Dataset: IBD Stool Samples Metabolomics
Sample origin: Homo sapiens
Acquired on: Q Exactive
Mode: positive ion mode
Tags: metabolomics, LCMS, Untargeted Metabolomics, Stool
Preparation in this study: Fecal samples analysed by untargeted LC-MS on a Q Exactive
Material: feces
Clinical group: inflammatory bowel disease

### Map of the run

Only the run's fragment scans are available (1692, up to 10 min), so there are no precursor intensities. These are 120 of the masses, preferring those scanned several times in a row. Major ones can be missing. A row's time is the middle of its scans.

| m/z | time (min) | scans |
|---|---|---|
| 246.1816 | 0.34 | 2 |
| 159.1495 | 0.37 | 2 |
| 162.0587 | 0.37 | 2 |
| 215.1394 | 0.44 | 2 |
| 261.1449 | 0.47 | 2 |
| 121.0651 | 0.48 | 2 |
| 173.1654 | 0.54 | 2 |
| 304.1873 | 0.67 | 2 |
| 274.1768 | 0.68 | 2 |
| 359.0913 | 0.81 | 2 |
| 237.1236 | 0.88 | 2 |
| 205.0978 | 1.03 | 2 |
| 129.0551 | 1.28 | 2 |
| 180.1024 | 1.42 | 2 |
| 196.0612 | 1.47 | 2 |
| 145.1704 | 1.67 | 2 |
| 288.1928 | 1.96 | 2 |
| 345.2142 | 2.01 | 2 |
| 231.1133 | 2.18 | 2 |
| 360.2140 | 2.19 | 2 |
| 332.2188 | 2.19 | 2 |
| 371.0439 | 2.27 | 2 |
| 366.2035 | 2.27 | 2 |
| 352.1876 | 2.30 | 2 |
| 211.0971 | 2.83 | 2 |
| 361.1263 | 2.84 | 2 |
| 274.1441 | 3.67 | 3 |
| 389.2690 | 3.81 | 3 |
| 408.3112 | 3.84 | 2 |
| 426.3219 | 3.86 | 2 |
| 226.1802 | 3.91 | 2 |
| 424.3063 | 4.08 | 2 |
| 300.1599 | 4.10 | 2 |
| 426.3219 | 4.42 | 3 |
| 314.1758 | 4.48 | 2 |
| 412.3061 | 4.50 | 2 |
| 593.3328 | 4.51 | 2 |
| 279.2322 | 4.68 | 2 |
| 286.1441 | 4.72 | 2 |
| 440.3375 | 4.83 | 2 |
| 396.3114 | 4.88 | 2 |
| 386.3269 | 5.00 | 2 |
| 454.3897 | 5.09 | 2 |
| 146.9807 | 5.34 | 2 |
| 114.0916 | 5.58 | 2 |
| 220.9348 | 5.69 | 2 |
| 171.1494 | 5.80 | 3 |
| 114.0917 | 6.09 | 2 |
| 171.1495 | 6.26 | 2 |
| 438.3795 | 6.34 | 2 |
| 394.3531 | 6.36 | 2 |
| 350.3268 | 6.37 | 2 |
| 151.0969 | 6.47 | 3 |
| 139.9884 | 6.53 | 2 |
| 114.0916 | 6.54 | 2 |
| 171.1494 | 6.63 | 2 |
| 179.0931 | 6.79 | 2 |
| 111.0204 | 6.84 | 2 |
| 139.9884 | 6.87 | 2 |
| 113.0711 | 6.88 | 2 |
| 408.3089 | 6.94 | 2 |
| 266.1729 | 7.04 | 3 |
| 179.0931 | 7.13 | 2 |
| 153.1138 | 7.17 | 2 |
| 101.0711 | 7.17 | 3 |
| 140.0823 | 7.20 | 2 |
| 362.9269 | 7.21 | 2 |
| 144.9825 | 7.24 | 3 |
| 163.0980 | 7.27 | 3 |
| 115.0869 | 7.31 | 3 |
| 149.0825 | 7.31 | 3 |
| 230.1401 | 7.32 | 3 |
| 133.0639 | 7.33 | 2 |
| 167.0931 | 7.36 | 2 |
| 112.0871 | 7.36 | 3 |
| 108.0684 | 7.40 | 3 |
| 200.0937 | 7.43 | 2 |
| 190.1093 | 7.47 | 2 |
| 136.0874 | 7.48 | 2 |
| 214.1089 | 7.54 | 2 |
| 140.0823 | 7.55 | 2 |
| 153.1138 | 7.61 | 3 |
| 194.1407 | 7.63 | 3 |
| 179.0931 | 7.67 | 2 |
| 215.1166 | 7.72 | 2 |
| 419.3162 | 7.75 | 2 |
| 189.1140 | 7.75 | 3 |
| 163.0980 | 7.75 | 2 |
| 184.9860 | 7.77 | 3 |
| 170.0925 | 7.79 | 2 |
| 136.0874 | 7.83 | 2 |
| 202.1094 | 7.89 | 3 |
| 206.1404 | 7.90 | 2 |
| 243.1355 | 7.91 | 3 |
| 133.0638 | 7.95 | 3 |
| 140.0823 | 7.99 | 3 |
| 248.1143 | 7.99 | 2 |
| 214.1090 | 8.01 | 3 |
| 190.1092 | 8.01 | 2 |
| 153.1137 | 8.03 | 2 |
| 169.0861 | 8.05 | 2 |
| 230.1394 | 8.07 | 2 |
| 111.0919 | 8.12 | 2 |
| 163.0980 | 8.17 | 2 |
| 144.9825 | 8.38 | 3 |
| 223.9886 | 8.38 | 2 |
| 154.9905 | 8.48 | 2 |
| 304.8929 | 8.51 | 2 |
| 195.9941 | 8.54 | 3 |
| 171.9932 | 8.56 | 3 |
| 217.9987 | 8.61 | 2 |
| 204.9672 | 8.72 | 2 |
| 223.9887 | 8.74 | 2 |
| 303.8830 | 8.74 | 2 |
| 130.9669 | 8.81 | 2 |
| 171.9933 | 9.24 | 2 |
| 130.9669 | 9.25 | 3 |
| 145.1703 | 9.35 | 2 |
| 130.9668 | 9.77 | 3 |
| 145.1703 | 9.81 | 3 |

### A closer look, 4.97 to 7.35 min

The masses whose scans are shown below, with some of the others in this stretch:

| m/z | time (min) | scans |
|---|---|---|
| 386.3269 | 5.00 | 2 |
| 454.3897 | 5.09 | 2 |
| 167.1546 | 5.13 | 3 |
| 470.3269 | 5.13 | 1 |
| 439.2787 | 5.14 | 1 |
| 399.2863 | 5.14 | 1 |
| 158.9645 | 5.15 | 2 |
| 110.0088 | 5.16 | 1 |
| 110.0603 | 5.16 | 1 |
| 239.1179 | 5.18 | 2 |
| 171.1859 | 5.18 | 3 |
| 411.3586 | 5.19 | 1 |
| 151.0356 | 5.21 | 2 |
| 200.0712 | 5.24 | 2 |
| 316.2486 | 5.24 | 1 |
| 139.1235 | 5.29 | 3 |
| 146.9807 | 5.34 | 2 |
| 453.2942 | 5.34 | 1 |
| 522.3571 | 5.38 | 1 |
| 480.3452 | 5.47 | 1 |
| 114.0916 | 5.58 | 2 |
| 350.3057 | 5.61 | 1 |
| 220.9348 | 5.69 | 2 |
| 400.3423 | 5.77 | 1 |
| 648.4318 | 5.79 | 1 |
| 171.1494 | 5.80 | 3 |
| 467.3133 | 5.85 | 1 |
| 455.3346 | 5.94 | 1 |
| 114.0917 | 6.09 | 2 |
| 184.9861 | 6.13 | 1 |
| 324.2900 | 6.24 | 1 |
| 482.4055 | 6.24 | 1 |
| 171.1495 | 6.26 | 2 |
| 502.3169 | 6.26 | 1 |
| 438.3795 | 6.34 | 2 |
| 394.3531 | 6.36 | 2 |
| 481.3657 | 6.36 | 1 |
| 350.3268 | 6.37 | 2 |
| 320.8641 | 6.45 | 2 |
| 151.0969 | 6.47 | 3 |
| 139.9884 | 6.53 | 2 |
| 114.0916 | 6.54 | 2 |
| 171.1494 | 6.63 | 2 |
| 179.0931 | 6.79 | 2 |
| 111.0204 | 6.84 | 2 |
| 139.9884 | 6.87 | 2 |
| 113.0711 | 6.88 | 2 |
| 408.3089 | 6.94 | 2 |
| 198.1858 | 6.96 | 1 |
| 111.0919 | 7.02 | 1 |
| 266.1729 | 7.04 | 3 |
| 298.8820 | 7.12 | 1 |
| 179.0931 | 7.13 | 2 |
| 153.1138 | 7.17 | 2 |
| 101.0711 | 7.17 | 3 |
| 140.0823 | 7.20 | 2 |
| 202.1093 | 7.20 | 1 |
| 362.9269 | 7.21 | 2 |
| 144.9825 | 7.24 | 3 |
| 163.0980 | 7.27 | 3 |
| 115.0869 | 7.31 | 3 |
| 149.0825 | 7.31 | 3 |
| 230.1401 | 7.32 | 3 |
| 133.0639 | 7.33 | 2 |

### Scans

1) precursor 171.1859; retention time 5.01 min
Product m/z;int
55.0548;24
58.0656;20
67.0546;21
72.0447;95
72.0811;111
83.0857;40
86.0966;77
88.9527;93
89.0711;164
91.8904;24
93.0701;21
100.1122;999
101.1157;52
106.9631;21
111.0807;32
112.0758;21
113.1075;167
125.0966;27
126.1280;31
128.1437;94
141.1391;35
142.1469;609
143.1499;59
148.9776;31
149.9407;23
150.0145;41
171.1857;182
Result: Likely formula C10H22N2 ([M+H]+, ion C10H23N2+).
Candidates for C10H22N2 [M+H]+, with the chance of each: N,N,N',N'-tetraethylethene-1,2-diamine, CCN(C=CN(CC)CC)CC (17%); none of these (83%)
Assigned peaks: 171.1857 C10H23N2+ (precursor); 128.1437 C8H18N+ loss of C2H5N; 113.1075 C6H13N2+ loss of C4H10; 100.1122 C6H14N+ loss of C4H9N; 86.0966 C5H12N+ loss of C5H11N; 72.0811 C4H10N+ loss of C6H13N

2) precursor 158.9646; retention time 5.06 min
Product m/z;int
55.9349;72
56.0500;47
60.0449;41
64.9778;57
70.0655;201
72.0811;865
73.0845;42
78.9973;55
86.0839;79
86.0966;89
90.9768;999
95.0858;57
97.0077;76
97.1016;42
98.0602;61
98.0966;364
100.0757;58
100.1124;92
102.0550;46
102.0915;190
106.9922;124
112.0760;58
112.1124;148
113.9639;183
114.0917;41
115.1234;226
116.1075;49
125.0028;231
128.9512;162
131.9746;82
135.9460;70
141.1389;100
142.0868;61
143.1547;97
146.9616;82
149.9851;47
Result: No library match. No formula scored well.

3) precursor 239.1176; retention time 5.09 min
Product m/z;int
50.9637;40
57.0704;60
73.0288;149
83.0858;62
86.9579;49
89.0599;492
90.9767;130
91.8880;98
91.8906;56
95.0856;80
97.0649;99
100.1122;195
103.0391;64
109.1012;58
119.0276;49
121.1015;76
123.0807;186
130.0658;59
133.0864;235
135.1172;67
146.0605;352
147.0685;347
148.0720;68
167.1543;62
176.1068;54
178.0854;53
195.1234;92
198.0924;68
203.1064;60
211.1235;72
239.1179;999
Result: Ion formula probably C15H15N2O+. A better scan would help confirm this.

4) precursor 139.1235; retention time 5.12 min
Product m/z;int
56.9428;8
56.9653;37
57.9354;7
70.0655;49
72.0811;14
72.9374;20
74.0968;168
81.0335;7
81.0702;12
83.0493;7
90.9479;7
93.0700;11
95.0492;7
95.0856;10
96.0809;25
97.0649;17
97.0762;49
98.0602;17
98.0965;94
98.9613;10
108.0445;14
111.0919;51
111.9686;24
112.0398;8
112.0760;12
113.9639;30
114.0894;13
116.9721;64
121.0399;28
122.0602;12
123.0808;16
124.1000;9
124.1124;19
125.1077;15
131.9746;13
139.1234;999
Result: Ion formula probably C8H15N2+. This spectrum alone may not be enough to confirm it.
Assigned peaks: 139.1234 C8H15N2+ (precursor); 125.1077 C7H13N2+ loss of CH2; 111.0919 C6H11N2+ loss of C2H4; 98.0965 C6H12N+ loss of C2H3N; 97.0762 C5H9N2+ loss of C3H6; 96.0809 C6H10N+ loss of C2H5N; 95.0856 C7H11+ loss of CH4N2; 93.0700 C7H9+ loss of CH6N2; 81.0702 C6H9+ loss of C2H6N2; 74.0968 C4H12N+ loss of C4H3N; 72.0811 C4H10N+ loss of C4H5N; 70.0655 C4H8N+ loss of C4H7N

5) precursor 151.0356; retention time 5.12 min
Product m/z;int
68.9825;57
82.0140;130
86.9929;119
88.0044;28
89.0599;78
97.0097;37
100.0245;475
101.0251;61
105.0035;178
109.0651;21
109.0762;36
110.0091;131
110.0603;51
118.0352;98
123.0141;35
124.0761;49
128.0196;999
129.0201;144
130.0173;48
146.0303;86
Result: Reads as magnesium adduct ion (MgC5H7N2O2+).

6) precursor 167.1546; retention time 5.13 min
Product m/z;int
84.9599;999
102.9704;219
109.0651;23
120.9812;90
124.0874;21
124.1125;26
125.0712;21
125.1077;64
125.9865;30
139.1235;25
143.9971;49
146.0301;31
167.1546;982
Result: Ion formula probably C10H19N2+. This spectrum alone may not be enough to confirm it. Some main peaks are unassigned, so the spectrum may be mixed.

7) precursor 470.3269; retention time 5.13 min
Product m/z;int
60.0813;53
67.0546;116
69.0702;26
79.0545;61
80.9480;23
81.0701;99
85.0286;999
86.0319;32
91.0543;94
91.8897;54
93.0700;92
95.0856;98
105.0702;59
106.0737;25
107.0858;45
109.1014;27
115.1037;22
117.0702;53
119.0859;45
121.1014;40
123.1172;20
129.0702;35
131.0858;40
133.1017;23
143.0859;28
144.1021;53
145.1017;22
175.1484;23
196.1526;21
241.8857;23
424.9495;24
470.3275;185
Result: Composition C29H44NO4+; not identified further. Likely class: Fatty Acyls.
Assigned peaks: 470.3275 C29H44NO4+ (precursor); 144.1021 C7H14NO2+; 131.0858 C10H11+; 121.1014 C9H13+; 119.0859 C9H11+; 117.0702 C9H9+; 107.0858 C8H11+; 105.0702 C8H9+; 95.0856 C7H11+; 93.0700 C7H9+; 91.0543 C7H7+; 85.0286 C4H5O2+; 81.0701 C6H9+; 79.0545 C6H7+; 67.0546 C5H7+; 60.0813 C3H10N+

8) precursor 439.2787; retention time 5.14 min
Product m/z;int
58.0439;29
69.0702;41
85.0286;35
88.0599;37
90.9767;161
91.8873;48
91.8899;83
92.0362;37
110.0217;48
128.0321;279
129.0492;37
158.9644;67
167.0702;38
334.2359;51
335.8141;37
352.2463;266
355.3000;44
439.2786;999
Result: Likely formula C21H40N2O6 ([M+Na]+, ion C21H40N2NaO6+).
Assigned peaks: 439.2786 C21H40N2NaO6+ (precursor); 352.2463 C18H35NNaO4+ loss of C3H5NO2; 334.2359 C18H33NNaO3+; 167.0702 C9H11O3+; 128.0321 C3H7NNaO3+; 110.0217 C3H5NNaO2+; 92.0362 C5H4N2+•; 85.0286 C4H5O2+; 69.0702 C5H9+

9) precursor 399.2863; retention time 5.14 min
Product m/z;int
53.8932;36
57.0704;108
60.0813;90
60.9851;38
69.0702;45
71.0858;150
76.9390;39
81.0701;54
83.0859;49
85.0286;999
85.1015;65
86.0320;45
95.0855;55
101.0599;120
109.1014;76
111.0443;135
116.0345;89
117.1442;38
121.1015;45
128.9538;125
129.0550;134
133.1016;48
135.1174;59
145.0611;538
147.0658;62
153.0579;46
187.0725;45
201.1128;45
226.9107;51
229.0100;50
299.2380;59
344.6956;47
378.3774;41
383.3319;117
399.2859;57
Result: Ion formula probably C21H39N2O5+. This ion alone may not settle the call.
Assigned peaks: 399.2859 C21H39N2O5+ (precursor); 201.1128 C10H17O4+; 187.0725 C7H11N2O4+; 145.0611 C5H9N2O3+; 135.1174 C10H15+; 133.1016 C10H13+; 129.0550 C6H9O3+; 121.1015 C9H13+; 116.0345 C4H6NO3+; 111.0443 C6H7O2+; 109.1014 C8H13+; 101.0599 C5H9O2+; 95.0855 C7H11+; 85.1015 C6H13+; 85.0286 C4H5O2+; 83.0859 C6H11+; 81.0701 C6H9+; 71.0858 C5H11+; 69.0702 C5H9+; 60.0813 C3H10N+; 57.0704 C4H9+

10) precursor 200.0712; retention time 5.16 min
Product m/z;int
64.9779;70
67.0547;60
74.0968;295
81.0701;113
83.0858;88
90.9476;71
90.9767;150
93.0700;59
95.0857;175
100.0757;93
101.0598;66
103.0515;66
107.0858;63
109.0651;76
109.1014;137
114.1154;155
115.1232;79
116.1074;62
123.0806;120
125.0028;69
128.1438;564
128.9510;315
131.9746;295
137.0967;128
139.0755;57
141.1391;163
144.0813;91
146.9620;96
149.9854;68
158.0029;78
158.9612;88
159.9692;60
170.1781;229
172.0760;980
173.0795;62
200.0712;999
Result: Ion formula probably C12H10NO2+. This spectrum alone may not be enough to confirm it.

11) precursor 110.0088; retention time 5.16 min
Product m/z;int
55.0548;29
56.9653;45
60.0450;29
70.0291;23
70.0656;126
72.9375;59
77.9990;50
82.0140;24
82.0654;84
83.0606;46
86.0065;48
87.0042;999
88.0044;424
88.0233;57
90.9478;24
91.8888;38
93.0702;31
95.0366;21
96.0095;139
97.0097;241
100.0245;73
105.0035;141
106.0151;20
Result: Reads as magnesium adduct ion (MgC3H4NO2+).

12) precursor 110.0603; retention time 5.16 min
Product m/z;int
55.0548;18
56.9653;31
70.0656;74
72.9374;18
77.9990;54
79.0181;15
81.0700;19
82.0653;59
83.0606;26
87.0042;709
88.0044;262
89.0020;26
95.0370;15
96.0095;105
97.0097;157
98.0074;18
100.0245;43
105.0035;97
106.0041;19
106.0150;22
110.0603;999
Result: Composition C6H8NO+; not identified further. This ion alone may not settle the call. Some main peaks are unassigned, so the spectrum may be mixed.

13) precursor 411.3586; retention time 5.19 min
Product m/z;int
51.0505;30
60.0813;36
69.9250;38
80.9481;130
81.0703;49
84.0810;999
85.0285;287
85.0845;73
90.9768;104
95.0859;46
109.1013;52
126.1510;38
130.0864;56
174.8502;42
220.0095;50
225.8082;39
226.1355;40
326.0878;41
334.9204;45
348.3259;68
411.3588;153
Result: Likely formula C24H46N2O3 ([M+H]+, ion C24H47N2O3+). Likely class: Carboxylic acids and derivatives.
Assigned peaks: 411.3588 C24H47N2O3+ (precursor); 348.3259 C23H42NO+ loss of CH5NO2; 130.0864 C6H12NO2+; 109.1013 C8H13+; 95.0859 C7H11+; 85.0285 C4H5O2+; 84.0810 C5H10N+; 81.0703 C6H9+

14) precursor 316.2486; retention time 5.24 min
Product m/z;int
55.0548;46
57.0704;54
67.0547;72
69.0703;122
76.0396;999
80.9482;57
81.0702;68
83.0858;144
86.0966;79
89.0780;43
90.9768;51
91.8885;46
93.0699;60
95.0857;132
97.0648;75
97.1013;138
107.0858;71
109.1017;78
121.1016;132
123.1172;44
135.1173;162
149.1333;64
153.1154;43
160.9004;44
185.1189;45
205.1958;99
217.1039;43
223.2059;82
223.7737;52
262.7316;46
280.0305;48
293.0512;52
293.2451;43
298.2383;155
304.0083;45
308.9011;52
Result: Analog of 3-hydroxytetradecanoyl glycine (CCCCCCCCCCCC(O)CC(=O)NCC(=O)O); mass difference +14.0157, +CH2. So [M+H]+ of C17H33NO4. Suggests one more CH2 (methylated form or homolog). The scaffold is a hypothesis.
Assigned peaks: 298.2383 C17H32NO3+ loss of H2O; 223.2059 C15H27O+ loss of C2H7NO3; 205.1958 C15H25+; 149.1333 C11H17+; 135.1173 C10H15+; 123.1172 C9H15+; 121.1016 C9H13+; 109.1017 C8H13+; 107.0858 C8H11+; 97.1013 C7H13+; 97.0648 C6H9O+; 95.0857 C7H11+; 93.0699 C7H9+; 83.0858 C6H11+; 81.0702 C6H9+; 76.0396 C2H6NO2+; 69.0703 C5H9+; 67.0547 C5H7+; 57.0704 C4H9+; 55.0548 C4H7+

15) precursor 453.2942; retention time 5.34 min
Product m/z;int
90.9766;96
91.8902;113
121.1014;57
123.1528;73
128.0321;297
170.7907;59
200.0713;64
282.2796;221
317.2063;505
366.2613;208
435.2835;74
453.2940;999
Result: Likely formula C22H42N2O6 ([M+Na]+, ion C22H42N2NaO6+). Likely class: Carboxylic acids and derivatives.
Assigned peaks: 453.2940 C22H42N2NaO6+ (precursor); 435.2835 C22H40N2NaO5+ loss of H2O; 366.2613 C19H37NNaO4+ loss of C3H5NO2; 317.2063 C13H30N2NaO5+; 282.2796 C18H36NO+; 200.0713 C12H10NO2+; 128.0321 C3H7NNaO3+; 121.1014 C9H13+

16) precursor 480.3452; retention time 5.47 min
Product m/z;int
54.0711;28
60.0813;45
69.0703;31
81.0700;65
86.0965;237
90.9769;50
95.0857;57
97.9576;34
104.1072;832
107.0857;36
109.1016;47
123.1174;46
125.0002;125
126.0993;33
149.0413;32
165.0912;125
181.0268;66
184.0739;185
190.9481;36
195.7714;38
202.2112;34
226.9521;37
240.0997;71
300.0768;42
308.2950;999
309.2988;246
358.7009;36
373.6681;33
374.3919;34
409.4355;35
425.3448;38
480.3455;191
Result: Likely formula C24H50NO6P ([M+H]+, ion C24H51NO6P+). Likely class: Glycerophospholipids.
Assigned peaks: 480.3455 C24H51NO6P+ (precursor); 308.2950 C20H38NO+; 240.0997 C8H19NO5P+; 184.0739 C5H15NO4P+; 181.0268 C5H10O5P+; 165.0912 C10H13O2+; 125.0002 C2H6O4P+; 123.1174 C9H15+; 109.1016 C8H13+; 104.1072 C5H14NO+; 95.0857 C7H11+; 86.0965 C5H12N+; 81.0700 C6H9+; 60.0813 C3H10N+

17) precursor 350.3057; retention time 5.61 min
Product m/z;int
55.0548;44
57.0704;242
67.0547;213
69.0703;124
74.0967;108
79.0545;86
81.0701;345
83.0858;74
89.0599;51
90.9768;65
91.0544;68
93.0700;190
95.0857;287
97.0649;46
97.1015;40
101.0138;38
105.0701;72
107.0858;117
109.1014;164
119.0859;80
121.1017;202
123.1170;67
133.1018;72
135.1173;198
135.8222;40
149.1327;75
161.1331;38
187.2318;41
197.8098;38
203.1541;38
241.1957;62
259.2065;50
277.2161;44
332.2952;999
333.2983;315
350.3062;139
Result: Composition C22H40NO2+; not identified further.
Assigned peaks: 350.3062 C22H40NO2+ (precursor); 332.2952 C22H38NO+ loss of H2O; 277.2161 C18H29O2+ loss of C4H11N; 149.1327 C11H17+; 135.1173 C10H15+; 133.1018 C10H13+; 123.1170 C9H15+; 121.1017 C9H13+; 119.0859 C9H11+; 109.1014 C8H13+; 107.0858 C8H11+; 105.0701 C8H9+; 97.0649 C6H9O+; 95.0857 C7H11+; 93.0700 C7H9+; 91.0544 C7H7+; 83.0858 C6H11+; 81.0701 C6H9+; 79.0545 C6H7+; 74.0967 C4H12N+; 69.0703 C5H9+; 67.0547 C5H7+; 57.0704 C4H9+; 55.0548 C4H7+

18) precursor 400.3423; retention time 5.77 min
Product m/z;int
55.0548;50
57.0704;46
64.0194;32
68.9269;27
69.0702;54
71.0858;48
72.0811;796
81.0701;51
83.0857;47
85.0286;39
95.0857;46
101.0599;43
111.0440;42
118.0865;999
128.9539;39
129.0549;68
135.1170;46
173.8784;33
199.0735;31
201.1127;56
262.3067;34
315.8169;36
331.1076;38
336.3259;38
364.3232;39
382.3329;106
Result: Level 3: related to the [M+H]+ ion of 3-hydroxylauroyl 2-aminopentanoic acid, CCCCCCCCCC(O)CC(=O)NC(CCC)C(=O)O, with +C6H12 (+84.0939 Da). That gives C23H45NO4 ([M+H]+). Reads as C6H12 more (longer chain). Treat the relationship as a lead only.
Assigned peaks: 382.3329 C23H44NO3+ loss of H2O; 336.3259 C22H42NO+ loss of CH2O2 + H2O; 135.1170 C10H15+; 118.0865 C5H12NO2+; 95.0857 C7H11+; 83.0857 C6H11+; 81.0701 C6H9+; 72.0811 C4H10N+; 71.0858 C5H11+; 69.0702 C5H9+; 57.0704 C4H9+; 55.0548 C4H7+

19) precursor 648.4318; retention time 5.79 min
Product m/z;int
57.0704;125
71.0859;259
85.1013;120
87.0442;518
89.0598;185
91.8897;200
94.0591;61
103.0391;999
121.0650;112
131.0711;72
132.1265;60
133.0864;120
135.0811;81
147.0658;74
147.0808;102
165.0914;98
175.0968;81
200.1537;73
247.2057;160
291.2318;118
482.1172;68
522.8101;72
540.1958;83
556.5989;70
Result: Likely formula C33H58O11 ([M+NH4]+, ion C33H62NO11+).
Candidates for C33H58O11 [M+NH4]+, with the chance of each: CCCCCCCCCc1ccc(OCCOCCOCCOCCOCCOCCOCCOCCOCC(=O)O)cc1 (in silico) (11%); CCC(C)CCC(CC)c1ccc(OCCOCCOCCOCCOCCOCCOCCOCCOCC(=O)O)cc1 (5%); none of these (84%)
Assigned peaks: 291.2318 C19H31O2+; 247.2057 C17H27O+; 175.0968 C8H15O4+; 165.0914 C10H13O2+; 147.0808 C10H11O+; 147.0658 C6H11O4+; 135.0811 C9H11O+; 133.0864 C6H13O3+; 131.0711 C6H11O3+; 121.0650 C8H9O+; 103.0391 C4H7O3+; 89.0598 C4H9O2+; 87.0442 C4H7O2+; 85.1013 C6H13+; 71.0859 C5H11+; 57.0704 C4H9+

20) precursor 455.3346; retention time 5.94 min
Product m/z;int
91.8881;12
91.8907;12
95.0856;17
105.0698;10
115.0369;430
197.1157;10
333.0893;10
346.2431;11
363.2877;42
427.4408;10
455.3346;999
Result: Likely formula C24H48O6 ([M+Na]+, ion C24H48NaO6+).
Assigned peaks: 455.3346 C24H48NaO6+ (precursor); 363.2877 C21H40NaO3+ loss of C3H8O3; 115.0369 C3H8NaO3+

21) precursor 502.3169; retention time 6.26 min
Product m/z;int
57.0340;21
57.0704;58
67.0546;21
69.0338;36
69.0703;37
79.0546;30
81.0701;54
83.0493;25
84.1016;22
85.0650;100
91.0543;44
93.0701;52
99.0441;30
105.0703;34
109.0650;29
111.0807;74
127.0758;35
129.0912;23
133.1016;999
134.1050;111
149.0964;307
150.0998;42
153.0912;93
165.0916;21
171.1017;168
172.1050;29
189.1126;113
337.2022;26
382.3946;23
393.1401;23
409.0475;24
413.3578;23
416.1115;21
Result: Composition C29H44NO6+; not identified further.
Assigned peaks: 189.1126 C9H17O4+; 171.1017 C9H15O3+; 153.0912 C9H13O2+; 149.0964 C10H13O+; 133.1016 C10H13+; 111.0807 C7H11O+; 93.0701 C7H9+; 91.0543 C7H7+; 85.0650 C5H9O+; 81.0701 C6H9+; 57.0704 C4H9+

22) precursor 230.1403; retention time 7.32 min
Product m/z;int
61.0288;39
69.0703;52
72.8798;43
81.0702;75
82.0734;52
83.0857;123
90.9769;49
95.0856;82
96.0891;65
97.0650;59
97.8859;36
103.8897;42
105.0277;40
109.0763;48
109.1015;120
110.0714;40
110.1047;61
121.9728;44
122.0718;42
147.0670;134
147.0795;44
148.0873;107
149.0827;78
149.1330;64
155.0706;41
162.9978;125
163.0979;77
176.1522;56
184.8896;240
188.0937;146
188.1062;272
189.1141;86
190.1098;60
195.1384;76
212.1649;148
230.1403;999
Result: Composition C12H16N5+; not identified further. This ion alone may not settle the call.
Assigned peaks: 230.1403 C12H16N5+ (precursor); 189.1141 C10H13N4+ loss of C2H3N; 188.1062 C10H12N4+•; 188.0937 C9H10N5+ loss of C3H6; 163.0979 C8H11N4+ loss of C4H5N; 149.0827 C7H9N4+ loss of C5H7N; 148.0873 C8H10N3+ loss of C4H6N2; 147.0795 C8H9N3+•; 147.0670 C7H7N4+ loss of C5H9N; 122.0718 C6H8N3+; 110.0714 C5H8N3+; 109.1015 C8H13+; 109.0763 C6H9N2+; 95.0856 C7H11+; 83.0857 C6H11+; 81.0702 C6H9+; 69.0703 C5H9+

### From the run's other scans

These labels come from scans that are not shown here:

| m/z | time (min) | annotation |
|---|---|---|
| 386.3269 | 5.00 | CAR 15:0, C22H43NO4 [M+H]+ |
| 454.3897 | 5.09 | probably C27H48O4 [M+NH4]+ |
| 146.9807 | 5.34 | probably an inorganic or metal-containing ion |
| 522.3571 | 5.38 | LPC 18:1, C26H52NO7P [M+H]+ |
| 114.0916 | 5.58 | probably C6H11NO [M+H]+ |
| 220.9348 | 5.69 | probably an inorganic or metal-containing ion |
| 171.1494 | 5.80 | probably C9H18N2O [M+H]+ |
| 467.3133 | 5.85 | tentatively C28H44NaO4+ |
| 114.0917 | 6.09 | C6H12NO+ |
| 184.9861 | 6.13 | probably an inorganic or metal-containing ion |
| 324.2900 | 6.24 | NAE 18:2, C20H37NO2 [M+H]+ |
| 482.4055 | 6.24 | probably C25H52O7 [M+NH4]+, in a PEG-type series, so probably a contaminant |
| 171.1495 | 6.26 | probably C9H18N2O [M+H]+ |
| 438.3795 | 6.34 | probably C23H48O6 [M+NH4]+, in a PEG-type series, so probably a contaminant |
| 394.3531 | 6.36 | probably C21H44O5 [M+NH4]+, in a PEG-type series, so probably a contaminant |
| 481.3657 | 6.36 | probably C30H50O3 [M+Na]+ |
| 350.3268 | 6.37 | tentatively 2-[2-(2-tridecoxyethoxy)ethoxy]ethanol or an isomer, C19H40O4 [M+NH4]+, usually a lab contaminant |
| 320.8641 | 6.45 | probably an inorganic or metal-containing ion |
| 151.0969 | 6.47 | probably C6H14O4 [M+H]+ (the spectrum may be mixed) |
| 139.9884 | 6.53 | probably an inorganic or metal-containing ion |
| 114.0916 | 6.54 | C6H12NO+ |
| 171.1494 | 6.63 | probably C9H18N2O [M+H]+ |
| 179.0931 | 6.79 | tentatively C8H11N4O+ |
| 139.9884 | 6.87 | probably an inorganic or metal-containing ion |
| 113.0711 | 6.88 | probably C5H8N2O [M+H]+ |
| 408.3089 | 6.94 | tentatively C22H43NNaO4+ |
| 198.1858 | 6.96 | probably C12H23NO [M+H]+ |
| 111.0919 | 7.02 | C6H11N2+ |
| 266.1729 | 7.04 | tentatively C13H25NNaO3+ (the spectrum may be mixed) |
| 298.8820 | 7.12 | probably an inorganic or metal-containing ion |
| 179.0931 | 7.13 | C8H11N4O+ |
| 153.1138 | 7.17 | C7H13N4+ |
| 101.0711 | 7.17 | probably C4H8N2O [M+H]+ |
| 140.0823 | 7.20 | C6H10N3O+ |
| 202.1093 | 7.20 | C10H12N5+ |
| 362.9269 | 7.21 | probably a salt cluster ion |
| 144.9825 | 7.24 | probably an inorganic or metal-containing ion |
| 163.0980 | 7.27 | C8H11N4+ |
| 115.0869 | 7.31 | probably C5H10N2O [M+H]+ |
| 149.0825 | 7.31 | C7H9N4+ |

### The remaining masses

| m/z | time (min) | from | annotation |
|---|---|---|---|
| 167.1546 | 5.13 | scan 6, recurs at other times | tentatively C10H19N2+ (the spectrum may be mixed) (perhaps background, or a peak's tail) |
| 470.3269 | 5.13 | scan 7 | C29H44NO4+ |
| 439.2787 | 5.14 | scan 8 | probably C21H40N2O6 [M+Na]+ |
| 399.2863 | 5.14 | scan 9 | tentatively C21H39N2O5+ |
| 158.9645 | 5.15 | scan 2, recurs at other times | unknown (perhaps background, or a peak's tail) |
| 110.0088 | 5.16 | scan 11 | probably a magnesium adduct ion |
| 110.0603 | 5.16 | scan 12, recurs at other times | probably C6H8NO+ (the spectrum may be mixed) (perhaps background, or a peak's tail) |
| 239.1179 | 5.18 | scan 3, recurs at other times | tentatively C15H15N2O+ (perhaps background, or a peak's tail) |
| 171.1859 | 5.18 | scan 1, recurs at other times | probably C10H22N2 [M+H]+ (perhaps background, or a peak's tail) |
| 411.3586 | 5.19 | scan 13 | probably C24H46N2O3 [M+H]+ |
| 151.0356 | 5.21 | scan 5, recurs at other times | probably a magnesium adduct ion (perhaps background, or a peak's tail) |
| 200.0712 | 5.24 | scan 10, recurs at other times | tentatively C12H10NO2+ (perhaps background, or a peak's tail) |
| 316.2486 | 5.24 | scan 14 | probably C17H33NO4 [M+H]+ |
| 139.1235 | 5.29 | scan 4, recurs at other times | tentatively C8H15N2+ (perhaps background, or a peak's tail) |
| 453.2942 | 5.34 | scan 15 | probably C22H42N2O6 [M+Na]+ |
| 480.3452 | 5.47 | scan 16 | probably C24H50NO6P [M+H]+ |
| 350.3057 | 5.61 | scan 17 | C22H40NO2+ |
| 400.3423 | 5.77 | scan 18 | probably C23H45NO4 [M+H]+ |
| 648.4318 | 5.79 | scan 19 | probably C33H58O11 [M+NH4]+ |
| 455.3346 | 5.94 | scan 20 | probably C24H48O6 [M+Na]+ |
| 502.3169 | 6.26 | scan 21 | C29H44NO6+ |
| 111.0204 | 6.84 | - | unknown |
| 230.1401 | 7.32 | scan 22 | probably C12H16N5+ |
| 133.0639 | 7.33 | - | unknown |